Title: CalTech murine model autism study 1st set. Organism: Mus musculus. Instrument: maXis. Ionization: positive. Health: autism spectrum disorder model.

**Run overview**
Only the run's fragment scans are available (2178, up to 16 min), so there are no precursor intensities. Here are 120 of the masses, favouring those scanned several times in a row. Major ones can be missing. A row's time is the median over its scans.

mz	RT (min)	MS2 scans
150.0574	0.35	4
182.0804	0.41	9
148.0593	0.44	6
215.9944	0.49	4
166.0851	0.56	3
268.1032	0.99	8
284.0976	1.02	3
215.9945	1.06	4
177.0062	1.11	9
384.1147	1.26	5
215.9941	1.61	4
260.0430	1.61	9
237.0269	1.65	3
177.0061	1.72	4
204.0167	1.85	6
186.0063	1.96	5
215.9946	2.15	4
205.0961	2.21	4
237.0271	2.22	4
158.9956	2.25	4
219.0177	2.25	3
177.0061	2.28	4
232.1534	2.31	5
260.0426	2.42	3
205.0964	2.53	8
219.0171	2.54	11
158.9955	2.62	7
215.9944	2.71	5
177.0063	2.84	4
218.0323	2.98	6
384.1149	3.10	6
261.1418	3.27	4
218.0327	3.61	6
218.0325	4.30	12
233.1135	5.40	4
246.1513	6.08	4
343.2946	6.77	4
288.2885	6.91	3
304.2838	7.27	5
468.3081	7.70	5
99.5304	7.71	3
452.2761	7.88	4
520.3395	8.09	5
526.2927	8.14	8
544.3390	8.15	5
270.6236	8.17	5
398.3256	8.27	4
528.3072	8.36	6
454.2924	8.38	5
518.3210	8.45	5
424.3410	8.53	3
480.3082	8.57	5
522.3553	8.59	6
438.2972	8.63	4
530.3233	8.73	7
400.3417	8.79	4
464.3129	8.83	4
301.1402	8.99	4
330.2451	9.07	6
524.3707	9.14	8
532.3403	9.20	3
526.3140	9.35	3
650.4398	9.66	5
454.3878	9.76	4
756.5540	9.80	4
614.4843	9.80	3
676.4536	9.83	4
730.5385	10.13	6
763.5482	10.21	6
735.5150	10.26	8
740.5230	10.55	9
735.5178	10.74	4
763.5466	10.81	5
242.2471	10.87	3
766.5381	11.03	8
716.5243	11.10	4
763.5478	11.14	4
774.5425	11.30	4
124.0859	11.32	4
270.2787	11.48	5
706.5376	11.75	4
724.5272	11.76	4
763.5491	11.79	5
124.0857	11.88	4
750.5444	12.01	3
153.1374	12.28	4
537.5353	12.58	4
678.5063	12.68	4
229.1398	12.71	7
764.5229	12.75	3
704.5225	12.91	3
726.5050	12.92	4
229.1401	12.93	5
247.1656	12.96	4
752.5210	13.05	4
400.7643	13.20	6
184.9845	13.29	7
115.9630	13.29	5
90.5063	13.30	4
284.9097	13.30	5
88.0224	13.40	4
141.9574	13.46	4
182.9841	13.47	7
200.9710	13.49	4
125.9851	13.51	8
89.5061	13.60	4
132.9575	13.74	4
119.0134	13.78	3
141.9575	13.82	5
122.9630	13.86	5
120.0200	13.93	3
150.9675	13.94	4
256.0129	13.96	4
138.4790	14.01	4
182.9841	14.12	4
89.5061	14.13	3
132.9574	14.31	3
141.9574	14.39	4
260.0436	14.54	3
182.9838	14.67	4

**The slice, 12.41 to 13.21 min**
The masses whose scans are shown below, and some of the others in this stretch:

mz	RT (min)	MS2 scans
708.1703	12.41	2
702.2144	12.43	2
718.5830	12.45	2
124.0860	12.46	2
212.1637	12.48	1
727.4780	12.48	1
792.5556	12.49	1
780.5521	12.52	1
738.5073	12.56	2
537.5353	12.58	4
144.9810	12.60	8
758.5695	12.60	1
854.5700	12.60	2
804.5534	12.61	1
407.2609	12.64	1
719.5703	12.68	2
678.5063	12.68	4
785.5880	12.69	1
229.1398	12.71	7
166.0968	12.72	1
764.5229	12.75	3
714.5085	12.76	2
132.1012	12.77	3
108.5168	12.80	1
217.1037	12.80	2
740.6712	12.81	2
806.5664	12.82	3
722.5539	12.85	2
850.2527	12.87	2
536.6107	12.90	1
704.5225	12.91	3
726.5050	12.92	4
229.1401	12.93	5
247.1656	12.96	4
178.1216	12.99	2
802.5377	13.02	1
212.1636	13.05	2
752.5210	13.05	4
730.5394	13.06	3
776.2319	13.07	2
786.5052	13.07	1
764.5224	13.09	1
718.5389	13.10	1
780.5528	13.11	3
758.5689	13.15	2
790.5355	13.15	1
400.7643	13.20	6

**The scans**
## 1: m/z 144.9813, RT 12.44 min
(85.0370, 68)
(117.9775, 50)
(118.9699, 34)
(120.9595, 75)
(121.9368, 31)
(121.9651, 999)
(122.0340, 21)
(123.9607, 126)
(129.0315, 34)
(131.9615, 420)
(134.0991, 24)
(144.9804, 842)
Reads as inorganic or metal-containing ion.

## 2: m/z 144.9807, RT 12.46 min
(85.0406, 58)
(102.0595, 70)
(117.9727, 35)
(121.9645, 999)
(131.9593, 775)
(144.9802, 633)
Reads as inorganic or metal-containing ion. A better scan would help confirm this.

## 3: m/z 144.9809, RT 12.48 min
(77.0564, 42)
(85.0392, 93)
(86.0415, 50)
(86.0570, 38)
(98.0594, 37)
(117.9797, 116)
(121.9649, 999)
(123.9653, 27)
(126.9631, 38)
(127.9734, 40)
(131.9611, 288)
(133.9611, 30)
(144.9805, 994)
Reads as inorganic or metal-containing ion.

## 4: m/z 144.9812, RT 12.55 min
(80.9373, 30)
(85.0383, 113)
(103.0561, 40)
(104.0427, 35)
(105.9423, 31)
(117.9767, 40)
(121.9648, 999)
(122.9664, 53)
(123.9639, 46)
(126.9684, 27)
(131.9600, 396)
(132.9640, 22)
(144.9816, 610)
Reads as inorganic or metal-containing ion.

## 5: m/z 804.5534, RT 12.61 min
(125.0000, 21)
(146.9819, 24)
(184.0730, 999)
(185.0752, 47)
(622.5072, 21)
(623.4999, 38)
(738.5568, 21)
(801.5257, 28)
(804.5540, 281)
[M+H]+ of PC 38:7, C46H78NO8P.
Peaks:
  184.0730 C5H15NO4P+
  804.5540 C46H79NO8P+ (precursor)

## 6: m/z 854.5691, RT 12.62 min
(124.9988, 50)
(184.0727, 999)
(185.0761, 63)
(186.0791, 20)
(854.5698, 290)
Lipid: PC 42:10 (C50H80NO8P, [M+H]+).
Peaks:
  124.9988 C2H6O4P+
  184.0727 C5H15NO4P+
  854.5698 C50H81NO8P+ (precursor)

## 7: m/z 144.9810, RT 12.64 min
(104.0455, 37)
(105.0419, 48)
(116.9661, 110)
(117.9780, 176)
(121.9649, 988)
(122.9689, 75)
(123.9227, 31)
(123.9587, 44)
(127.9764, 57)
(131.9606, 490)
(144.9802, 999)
Reads as inorganic or metal-containing ion.

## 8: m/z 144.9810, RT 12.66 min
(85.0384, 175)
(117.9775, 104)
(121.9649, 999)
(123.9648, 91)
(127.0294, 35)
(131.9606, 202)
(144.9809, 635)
Reads as inorganic or metal-containing ion.

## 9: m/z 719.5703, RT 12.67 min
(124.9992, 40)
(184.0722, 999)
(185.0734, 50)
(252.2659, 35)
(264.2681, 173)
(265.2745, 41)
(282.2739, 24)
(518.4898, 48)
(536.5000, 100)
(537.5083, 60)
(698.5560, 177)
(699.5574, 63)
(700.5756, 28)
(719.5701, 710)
Ion C39H80N2O7P+, likely [M+H]+ of C39H79N2O7P; structure open. A better scan would help confirm this.
Peaks:
  184.0722 C5H15NO4P+
  264.2681 C18H34N+
  518.4898 C34H64NO2+
  536.5000 C34H66NO3+
  719.5701 C39H80N2O7P+ (precursor)

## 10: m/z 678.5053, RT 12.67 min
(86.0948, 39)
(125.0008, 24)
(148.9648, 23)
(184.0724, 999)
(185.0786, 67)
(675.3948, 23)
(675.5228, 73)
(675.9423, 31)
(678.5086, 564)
Fragments are those of a phosphatidylcholine. Mass fits PC 28:0, C36H72NO8P, as [M+H]+.
Peaks:
  184.0724 C5H15NO4P+
  678.5086 C36H73NO8P+ (precursor)

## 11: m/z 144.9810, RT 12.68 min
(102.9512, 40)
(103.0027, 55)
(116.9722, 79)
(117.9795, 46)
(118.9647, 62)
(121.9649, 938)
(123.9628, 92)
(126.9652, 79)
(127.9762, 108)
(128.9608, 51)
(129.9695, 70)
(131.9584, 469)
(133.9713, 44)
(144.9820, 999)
Reads as inorganic or metal-containing ion.

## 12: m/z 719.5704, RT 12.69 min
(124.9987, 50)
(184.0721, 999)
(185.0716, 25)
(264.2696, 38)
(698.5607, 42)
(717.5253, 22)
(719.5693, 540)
Ion C39H80N2O7P+, likely [M+H]+ of C39H79N2O7P; structure open.
Peaks:
  184.0721 C5H15NO4P+
  719.5693 C39H80N2O7P+ (precursor)

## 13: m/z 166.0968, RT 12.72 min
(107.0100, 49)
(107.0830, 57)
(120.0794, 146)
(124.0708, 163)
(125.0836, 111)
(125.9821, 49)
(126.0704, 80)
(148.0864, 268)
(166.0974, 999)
Ion formula probably C8H12N3O+. A better scan would help confirm this.

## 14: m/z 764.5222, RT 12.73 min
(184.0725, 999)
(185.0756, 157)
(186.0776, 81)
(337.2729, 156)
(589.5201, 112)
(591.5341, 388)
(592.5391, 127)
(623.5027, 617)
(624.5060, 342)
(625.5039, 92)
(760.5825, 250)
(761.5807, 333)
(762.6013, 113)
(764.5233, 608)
The ion is C43H75NO8P+. Class: Glycerophospholipids.
Peaks:
  184.0725 C5H15NO4P+
  337.2729 C21H37O3+
  623.5027 C41H67O4+
  624.5060 C37H71NO4P+
  764.5233 C43H75NO8P+ (precursor)

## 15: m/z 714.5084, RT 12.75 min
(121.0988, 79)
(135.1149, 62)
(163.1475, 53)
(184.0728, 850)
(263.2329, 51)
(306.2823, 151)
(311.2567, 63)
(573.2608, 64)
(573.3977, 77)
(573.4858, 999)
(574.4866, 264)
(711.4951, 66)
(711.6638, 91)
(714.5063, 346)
The ion is C39H73NO8P+. Class: Glycerophospholipids.
Peaks:
  135.1149 C10H15+
  163.1475 C12H19+
  184.0728 C5H15NO4P+
  311.2567 C19H35O3+
  573.4858 C37H65O4+
  714.5063 C39H73NO8P+ (precursor)

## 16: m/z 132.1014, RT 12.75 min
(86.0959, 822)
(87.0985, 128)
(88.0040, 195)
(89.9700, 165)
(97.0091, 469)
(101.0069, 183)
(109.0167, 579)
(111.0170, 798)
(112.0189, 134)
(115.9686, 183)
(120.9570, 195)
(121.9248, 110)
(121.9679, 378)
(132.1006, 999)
Ion formula probably C6H14NO2+. Some main peaks are unassigned, so the spectrum may be mixed.

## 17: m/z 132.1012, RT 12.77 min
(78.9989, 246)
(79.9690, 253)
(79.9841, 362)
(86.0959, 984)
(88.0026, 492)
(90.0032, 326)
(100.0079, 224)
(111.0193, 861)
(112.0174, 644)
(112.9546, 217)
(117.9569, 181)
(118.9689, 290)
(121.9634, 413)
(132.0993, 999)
Mass differences fit CH2O2 to 86.0959.

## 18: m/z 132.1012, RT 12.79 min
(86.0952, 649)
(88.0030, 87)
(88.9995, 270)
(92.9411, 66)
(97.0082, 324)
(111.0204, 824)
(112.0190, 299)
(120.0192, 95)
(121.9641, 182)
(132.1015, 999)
The ion is C6H14NO2+. A better scan would help confirm this. Some main peaks are unassigned, so the spectrum may be mixed.

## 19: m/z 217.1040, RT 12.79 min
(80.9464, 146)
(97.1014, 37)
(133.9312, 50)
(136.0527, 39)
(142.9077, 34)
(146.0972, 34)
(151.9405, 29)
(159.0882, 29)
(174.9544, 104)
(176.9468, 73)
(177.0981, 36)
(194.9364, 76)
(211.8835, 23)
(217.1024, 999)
Reads as inorganic or metal-containing ion. A better scan would help confirm this.

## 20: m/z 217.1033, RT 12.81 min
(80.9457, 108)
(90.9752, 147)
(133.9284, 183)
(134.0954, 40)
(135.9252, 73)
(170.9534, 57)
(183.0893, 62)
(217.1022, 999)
Reads as inorganic or metal-containing ion. A better scan would help confirm this.

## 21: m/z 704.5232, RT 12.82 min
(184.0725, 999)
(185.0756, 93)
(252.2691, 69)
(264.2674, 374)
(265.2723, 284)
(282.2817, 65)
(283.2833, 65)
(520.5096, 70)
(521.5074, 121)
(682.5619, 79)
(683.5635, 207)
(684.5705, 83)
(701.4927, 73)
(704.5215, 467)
Tentatively the lipid PC 30:1 (C38H74NO8P, [M+H]+).
Peaks:
  184.0725 C5H15NO4P+
  252.2691 C17H34N+
  264.2674 C18H34N+
  704.5215 C38H75NO8P+ (precursor)

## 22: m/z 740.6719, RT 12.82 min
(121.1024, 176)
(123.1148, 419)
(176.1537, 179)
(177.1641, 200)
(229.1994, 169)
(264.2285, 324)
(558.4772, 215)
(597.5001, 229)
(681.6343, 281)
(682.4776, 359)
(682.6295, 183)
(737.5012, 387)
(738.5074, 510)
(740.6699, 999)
No annotation.

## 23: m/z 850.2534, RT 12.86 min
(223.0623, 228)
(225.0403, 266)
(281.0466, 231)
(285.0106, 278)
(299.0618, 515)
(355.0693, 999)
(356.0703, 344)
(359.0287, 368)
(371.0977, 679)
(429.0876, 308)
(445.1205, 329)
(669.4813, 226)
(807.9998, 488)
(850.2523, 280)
Reads as siloxane background ion.

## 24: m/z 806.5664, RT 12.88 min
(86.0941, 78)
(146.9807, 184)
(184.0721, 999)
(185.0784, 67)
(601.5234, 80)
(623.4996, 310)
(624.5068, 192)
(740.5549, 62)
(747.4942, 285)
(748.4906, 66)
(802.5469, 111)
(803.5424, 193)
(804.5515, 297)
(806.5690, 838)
Ion C46H81NO8P+, likely [M+H]+ of C46H80NO8P; structure open. Class: Glycerophospholipids.
Peaks:
  184.0721 C5H15NO4P+
  740.5549 C42H79NO7P+
  747.4942 C43H72O8P+
  748.4906 C42H71NO8P+
  806.5690 C46H81NO8P+ (precursor)

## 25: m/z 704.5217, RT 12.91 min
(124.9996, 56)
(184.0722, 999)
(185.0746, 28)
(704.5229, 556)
PC 30:1, C38H74NO8P, [M+H]+; phosphatidylcholine by its class-specific fragments. Sum composition; the individual chains are not resolved.
Peaks:
  124.9996 C2H6O4P+
  184.0722 C5H15NO4P+
  704.5229 C38H75NO8P+ (precursor)

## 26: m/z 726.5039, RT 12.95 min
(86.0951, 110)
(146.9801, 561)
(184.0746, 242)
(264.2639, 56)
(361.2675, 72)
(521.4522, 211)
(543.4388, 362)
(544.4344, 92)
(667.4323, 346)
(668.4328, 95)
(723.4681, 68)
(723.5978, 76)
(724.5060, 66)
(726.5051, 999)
Elutes with scan 25, and together they fit one molecule, C38H74NO8P, as [M+H]+ there and [M+Na]+ here. Tentatively the lipid PC 30:1 (C38H74NO8P, [M+Na]+). A better scan would help confirm this.
Peaks:
  86.0951 C5H12N+
  146.9801 C2H5NaO4P+
  184.0746 C12H10NO+
  264.2639 C16H35NNa+
  361.2675 C21H38NaO3+
  667.4323 C35H65NaO8P+
  726.5051 C38H74NNaO8P+ (precursor)

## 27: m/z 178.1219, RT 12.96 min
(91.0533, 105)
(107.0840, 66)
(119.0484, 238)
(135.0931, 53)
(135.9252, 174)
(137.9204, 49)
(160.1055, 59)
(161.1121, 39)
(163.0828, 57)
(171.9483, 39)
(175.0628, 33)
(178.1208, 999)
The ion is C11H16NO+. A better scan would help confirm this.

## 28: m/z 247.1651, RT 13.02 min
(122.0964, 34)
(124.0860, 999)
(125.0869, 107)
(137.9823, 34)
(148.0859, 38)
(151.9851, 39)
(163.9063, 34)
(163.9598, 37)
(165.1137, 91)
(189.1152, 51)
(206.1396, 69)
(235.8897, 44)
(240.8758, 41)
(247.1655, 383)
Ion formula probably C12H19N6+. A better scan would help confirm this.
Peaks:
  124.0860 C6H10N3+
  165.1137 C8H13N4+
  206.1396 C10H16N5+
  247.1655 C12H19N6+ (precursor)

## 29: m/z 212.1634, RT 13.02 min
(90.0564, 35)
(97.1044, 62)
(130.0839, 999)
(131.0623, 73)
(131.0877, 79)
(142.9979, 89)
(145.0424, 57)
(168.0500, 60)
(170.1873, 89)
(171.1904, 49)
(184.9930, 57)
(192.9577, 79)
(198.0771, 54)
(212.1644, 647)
The ion is C12H22NO2+. A better scan would help confirm this. Some main peaks are unassigned, so the spectrum may be mixed.

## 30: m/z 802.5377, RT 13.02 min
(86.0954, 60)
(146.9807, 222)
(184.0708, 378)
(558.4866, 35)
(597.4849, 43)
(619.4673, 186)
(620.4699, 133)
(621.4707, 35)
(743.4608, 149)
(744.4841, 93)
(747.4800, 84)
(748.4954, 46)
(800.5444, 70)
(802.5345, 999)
Ion formula probably C44H78NNaO8P+. Class: Glycerophospholipids. Another ion of the same compound would help confirm this.
Peaks:
  86.0954 C5H12N+
  146.9807 C2H5NaO4P+
  743.4608 C41H69NaO8P+
  747.4800 C40H71NNaO8P+•
  802.5345 C44H78NNaO8P+ (precursor)

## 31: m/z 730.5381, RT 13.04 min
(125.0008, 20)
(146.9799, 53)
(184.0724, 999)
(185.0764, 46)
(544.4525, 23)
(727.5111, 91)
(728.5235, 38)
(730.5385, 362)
Ion C40H77NO8P+, likely [M+H]+ of C40H76NO8P; structure open. Class: Glycerophospholipids.
Peaks:
  184.0724 C5H15NO4P+
  730.5385 C40H77NO8P+ (precursor)

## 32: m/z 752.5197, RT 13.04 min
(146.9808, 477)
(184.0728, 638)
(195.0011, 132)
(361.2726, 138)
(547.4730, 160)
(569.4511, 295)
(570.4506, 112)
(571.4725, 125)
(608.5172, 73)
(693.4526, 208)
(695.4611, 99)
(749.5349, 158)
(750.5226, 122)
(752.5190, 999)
Appears at about the same time as scan 31, and together they fit one molecule, C40H76NO8P, as [M+H]+ there and [M+Na]+ here. So this ion is probably C40H76NNaO8P+.
Peaks:
  146.9808 C2H5NaO4P+
  195.0011 C3H9NaO6P+
  361.2726 C23H37O3+
  571.4725 C37H63O4+
  695.4611 C37H69NaO8P+
  752.5190 C40H76NNaO8P+ (precursor)

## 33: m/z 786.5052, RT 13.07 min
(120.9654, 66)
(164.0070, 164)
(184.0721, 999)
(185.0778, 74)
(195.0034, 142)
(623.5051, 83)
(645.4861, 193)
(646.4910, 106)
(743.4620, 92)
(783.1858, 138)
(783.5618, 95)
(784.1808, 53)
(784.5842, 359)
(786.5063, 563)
Ion formula probably C43H74NNaO8P+. Class: Glycerophospholipids.
Peaks:
  164.0070 C2H8NNaO4P+
  743.4620 C41H69NaO8P+
  786.5063 C43H74NNaO8P+ (precursor)

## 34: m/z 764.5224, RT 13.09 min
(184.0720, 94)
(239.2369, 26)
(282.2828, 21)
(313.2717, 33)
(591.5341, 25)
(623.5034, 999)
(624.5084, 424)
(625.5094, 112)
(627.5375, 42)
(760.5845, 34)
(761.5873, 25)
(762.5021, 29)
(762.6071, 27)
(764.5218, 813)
The ion is C43H75NO8P+. Class: Glycerophospholipids.
Peaks:
  184.0720 C5H15NO4P+
  623.5034 C41H67O4+
  764.5218 C43H75NO8P+ (precursor)

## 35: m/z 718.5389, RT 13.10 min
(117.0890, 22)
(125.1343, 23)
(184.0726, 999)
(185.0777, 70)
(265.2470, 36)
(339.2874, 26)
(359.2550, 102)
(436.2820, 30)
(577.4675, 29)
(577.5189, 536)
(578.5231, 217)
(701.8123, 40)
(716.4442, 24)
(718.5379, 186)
The ion is C39H77NO8P+. Class: Glycerophospholipids.
Peaks:
  184.0726 C5H15NO4P+
  359.2550 C23H35O3+
  577.5189 C37H69O4+
  718.5379 C39H77NO8P+ (precursor)

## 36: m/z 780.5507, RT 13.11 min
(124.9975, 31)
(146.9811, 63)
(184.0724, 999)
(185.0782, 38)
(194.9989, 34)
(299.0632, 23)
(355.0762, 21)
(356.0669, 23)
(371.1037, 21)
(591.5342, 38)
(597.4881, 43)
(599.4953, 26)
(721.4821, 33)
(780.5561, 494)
Ion formula probably C42H80NNaO8P+. Class: Glycerophospholipids.
Peaks:
  146.9811 C2H5NaO4P+
  597.4881 C39H65O4+
  780.5561 C42H80NNaO8P+ (precursor)

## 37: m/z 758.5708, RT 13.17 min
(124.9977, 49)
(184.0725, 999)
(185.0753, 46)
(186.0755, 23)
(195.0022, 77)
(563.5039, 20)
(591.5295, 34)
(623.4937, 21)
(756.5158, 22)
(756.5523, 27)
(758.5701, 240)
[M+H]+ of PC 34:2, C42H80NO8P (rule-based lipid annotation). Only the total of carbons and double bonds is known.
Peaks:
  184.0725 C5H15NO4P+
  758.5701 C42H81NO8P+ (precursor)

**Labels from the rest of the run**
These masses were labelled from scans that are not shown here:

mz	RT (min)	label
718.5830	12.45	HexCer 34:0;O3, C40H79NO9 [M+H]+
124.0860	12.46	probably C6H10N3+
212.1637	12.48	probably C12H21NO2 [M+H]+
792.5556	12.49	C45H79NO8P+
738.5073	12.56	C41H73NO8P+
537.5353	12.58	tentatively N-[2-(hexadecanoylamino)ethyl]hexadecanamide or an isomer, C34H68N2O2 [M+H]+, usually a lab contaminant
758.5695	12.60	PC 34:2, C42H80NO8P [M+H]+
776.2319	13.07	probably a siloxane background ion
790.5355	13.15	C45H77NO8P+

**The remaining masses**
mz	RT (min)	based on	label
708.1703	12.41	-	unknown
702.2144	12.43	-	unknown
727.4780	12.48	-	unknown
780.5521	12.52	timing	probably [M+Na]+ of the molecule that gives 758.5695 (PC 34:2)
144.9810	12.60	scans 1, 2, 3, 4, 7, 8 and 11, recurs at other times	probably an inorganic or metal-containing ion (perhaps background, or a peak's tail)
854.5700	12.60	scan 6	PC 42:10, C50H80NO8P [M+H]+
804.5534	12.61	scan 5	PC 38:7, C46H78NO8P [M+H]+
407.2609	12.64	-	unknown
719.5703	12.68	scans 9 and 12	probably C39H79N2O7P [M+H]+
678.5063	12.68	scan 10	PC 28:0, C36H72NO8P [M+H]+
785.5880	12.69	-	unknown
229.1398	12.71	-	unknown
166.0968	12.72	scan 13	tentatively C8H12N3O+
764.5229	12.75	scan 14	C43H75NO8P+
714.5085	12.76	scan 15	C39H73NO8P+
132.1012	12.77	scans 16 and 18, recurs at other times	tentatively C6H14NO2+ (the spectrum may be mixed) (perhaps background, or a peak's tail)
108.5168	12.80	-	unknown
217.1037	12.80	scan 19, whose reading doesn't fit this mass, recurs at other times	unknown (perhaps background, or a peak's tail)
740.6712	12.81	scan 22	unknown
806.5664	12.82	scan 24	probably C46H80NO8P [M+H]+
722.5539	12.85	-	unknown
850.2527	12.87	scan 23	probably a siloxane background ion
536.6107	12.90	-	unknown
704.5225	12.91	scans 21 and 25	PC 30:1, C38H74NO8P [M+H]+
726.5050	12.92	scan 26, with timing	probably [M+Na]+ of the molecule that gives 704.5225 (PC 30:1)
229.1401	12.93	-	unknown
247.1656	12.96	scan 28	tentatively C12H19N6+
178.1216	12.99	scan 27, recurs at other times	probably C11H16NO+ (perhaps background, or a peak's tail)
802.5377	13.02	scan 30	tentatively C44H78NNaO8P+
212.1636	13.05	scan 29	probably C12H22NO2+ (the spectrum may be mixed)
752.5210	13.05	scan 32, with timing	probably [M+Na]+ of the molecule that gives 730.5394 (C40H76NO8P)
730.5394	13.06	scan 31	probably C40H76NO8P [M+H]+
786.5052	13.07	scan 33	tentatively C43H74NNaO8P+
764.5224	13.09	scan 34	C43H75NO8P+
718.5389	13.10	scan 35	C39H77NO8P+
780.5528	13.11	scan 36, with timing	probably [M+Na]+ of the molecule that gives 758.5689 (PC 34:2)
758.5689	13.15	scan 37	PC 34:2, C42H80NO8P [M+H]+
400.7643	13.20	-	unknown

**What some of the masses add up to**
- At 12.60 min, 2 masses probably come from one molecule, PC 34:2 (C42H80NO8P): 758.5695 [M+H]+ and 780.5521 [M+Na]+.
- At 12.91 min, 2 masses probably come from one molecule, PC 30:1 (C38H74NO8P): 704.5225 [M+H]+ and 726.5050 [M+Na]+.
- At 13.06 min, 2 masses probably come from one molecule, C40H76NO8P: 730.5394 [M+H]+ and 752.5210 [M+Na]+.
- At 13.15 min, 2 masses probably come from one molecule, PC 34:2 (C42H80NO8P): 758.5689 [M+H]+ and 780.5528 [M+Na]+.